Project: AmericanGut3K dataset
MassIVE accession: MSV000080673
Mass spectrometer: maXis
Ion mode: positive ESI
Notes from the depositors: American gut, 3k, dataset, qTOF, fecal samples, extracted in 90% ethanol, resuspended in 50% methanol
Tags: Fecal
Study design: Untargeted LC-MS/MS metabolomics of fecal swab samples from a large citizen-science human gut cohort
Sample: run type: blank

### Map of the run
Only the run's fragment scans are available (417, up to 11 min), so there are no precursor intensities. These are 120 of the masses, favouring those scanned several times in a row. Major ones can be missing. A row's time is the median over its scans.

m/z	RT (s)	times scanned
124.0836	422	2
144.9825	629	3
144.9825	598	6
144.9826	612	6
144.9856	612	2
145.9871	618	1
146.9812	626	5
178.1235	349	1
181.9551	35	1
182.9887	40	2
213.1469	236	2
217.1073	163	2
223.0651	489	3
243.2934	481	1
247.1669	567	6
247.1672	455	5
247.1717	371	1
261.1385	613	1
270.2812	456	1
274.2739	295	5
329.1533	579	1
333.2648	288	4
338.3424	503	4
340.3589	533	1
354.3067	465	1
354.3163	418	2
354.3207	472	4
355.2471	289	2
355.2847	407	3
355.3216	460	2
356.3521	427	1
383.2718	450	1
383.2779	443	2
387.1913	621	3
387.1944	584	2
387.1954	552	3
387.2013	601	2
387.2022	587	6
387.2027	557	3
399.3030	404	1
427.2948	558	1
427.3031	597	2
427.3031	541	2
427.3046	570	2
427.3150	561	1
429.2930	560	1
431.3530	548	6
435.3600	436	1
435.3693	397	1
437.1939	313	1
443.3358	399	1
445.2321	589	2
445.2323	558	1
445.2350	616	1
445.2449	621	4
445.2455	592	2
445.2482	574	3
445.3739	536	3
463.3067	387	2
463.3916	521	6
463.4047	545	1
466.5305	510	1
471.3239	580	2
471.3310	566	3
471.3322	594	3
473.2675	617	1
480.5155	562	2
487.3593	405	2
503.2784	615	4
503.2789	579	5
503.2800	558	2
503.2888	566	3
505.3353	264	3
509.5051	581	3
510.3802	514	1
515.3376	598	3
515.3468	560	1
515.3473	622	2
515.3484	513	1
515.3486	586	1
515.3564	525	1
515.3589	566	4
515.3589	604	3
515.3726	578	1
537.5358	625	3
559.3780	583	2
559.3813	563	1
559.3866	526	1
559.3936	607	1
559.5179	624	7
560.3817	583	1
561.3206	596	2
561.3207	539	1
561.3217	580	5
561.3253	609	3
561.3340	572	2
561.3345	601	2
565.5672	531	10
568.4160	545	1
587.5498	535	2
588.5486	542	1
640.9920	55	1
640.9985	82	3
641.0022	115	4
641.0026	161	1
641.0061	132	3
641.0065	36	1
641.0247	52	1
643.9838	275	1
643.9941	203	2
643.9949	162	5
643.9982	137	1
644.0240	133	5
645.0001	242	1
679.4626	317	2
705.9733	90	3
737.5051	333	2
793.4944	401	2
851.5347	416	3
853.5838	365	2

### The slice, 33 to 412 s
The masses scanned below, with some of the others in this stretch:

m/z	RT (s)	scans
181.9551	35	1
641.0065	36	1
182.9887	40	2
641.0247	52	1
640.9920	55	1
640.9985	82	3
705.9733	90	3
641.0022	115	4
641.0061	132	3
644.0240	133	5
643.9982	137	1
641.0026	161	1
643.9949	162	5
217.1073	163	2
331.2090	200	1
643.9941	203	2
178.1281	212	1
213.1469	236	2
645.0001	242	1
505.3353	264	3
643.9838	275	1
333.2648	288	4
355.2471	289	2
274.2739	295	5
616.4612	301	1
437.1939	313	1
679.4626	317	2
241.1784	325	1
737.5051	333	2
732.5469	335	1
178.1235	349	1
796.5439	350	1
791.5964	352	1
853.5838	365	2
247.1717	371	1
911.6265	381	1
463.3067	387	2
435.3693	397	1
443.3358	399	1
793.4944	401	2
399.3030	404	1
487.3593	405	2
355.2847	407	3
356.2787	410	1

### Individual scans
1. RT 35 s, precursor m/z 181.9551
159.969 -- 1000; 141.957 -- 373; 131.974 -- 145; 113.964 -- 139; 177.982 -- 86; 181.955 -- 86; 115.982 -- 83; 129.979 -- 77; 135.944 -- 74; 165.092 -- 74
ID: Reads as inorganic or metal-containing ion. Confidence 0.80.

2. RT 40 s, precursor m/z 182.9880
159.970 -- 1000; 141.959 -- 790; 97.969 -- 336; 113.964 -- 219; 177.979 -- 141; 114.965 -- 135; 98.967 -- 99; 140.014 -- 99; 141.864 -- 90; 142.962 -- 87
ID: Reads as inorganic or metal-containing ion. Confidence 0.80.

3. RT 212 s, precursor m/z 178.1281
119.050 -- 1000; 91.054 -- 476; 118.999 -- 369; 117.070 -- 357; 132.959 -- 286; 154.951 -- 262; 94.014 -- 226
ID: No formula scored well. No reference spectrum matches.

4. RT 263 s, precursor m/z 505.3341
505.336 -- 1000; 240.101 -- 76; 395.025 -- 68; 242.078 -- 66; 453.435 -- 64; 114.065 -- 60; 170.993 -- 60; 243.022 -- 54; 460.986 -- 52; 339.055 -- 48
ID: Ion formula probably C26H49O9+. A better scan would help confirm this.

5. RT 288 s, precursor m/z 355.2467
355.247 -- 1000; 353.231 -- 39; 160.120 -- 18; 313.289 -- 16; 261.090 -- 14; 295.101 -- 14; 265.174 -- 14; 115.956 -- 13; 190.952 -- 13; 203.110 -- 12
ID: Ion formula probably C18H36NaO5+. Another ion of the same compound would help confirm this.

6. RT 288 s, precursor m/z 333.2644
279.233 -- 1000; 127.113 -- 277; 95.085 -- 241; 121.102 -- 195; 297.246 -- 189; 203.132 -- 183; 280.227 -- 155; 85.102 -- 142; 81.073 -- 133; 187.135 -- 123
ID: Ion formula probably C18H37O5+.

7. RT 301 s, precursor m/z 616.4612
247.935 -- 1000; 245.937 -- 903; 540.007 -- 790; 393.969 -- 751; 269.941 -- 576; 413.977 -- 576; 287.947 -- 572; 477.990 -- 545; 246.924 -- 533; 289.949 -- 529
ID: Ion formula probably C30H66NO11+. A better scan would help confirm this. Some main peaks are unassigned, so the spectrum may be mixed.

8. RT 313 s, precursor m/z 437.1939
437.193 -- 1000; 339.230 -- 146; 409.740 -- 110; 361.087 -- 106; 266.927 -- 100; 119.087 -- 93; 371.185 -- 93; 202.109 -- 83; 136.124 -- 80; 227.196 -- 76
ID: Ion formula probably C24H30NaO6+. A better scan would help confirm this.

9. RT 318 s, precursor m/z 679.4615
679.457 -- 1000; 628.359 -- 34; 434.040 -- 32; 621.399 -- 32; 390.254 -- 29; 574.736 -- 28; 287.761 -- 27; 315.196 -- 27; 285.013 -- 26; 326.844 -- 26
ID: Ion formula probably C33H68NaO12+. Another ion of the same compound would help confirm this.

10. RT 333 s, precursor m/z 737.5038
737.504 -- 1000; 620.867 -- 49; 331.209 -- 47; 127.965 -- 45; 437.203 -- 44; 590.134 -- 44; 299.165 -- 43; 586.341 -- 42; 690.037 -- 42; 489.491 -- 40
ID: Composition C36H74NaO13+; not identified further. Another ion of the same compound would help confirm this.

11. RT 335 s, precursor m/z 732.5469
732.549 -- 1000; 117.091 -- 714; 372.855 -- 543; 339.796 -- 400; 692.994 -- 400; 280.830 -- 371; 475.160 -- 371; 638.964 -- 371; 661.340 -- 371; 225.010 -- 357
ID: Ion formula probably C36H78NO13+. A better scan would help confirm this. Some main peaks are unassigned, so the spectrum may be mixed.

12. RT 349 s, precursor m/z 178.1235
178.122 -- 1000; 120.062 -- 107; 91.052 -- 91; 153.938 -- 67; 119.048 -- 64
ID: Composition C11H16NO+; not identified further. A better scan would help confirm this.

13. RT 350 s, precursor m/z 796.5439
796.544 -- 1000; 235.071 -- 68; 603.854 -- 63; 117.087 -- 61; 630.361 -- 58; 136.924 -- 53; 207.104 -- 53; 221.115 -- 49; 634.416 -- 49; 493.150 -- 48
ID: Ion formula probably C42H80NNaO9P+. Another ion of the same compound would help confirm this.

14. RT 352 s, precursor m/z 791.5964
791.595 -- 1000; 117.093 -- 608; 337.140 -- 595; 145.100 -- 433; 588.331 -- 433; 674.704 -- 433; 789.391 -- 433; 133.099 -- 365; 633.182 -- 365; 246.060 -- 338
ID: Ion formula probably C42H84N2O9P+. A better scan would help confirm this.

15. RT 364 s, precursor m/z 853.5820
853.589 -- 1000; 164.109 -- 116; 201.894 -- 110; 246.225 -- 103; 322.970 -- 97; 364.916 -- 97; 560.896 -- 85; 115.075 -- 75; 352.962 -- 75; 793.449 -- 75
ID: Ion formula probably C42H86NaO15+. Another ion of the same compound would help confirm this.

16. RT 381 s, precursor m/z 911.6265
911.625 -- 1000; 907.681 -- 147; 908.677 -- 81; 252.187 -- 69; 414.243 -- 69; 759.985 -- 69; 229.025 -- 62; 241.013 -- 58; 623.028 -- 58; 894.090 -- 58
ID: Ion formula probably C45H92NaO16+. Another ion of the same compound would help confirm this.

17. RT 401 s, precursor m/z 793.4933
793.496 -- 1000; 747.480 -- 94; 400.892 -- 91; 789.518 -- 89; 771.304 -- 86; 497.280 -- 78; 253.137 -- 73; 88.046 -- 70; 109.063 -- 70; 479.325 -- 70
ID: Composition C38H74NaO15+; not identified further. Another ion of the same compound would help confirm this.

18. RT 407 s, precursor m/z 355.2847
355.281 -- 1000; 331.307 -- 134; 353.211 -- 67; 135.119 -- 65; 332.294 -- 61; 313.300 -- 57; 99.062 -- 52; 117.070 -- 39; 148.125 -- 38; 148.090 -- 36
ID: Composition C21H39O4+; not identified further. A better scan would help confirm this.

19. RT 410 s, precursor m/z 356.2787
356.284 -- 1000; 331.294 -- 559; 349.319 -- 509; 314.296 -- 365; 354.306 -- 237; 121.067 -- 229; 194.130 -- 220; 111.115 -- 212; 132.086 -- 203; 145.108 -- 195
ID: Ion formula probably C20H38NO4+. The call may need more than this one scan.

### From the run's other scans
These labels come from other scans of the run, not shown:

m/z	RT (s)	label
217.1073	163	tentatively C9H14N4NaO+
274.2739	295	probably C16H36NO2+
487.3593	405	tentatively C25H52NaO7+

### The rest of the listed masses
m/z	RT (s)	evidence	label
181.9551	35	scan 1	probably an inorganic or metal-containing ion
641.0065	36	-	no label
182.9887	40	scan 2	probably an inorganic or metal-containing ion
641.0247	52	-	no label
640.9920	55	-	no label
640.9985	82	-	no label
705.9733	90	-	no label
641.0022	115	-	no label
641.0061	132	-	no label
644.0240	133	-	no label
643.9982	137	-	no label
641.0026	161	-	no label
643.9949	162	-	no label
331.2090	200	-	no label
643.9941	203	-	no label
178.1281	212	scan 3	no label
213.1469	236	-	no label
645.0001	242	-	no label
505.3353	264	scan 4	tentatively C26H49O9+
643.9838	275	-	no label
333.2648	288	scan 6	tentatively C18H37O5+
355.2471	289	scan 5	tentatively C18H36NaO5+
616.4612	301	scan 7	tentatively C30H66NO11+ (the spectrum may be mixed)
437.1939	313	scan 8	tentatively C24H30NaO6+
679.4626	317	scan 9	tentatively C33H68NaO12+
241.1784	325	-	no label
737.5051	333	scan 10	probably C36H74NaO13+
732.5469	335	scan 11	tentatively C36H78NO13+ (the spectrum may be mixed)
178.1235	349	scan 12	probably C11H16NO+
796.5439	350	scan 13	tentatively C42H80NNaO9P+
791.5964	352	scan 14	tentatively C42H84N2O9P+
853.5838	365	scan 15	tentatively C42H86NaO15+
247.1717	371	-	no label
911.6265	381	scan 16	tentatively C45H92NaO16+
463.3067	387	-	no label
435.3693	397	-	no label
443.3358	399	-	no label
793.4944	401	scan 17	probably C38H74NaO15+
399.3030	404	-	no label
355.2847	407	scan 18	probably C21H39O4+
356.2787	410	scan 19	tentatively C20H38NO4+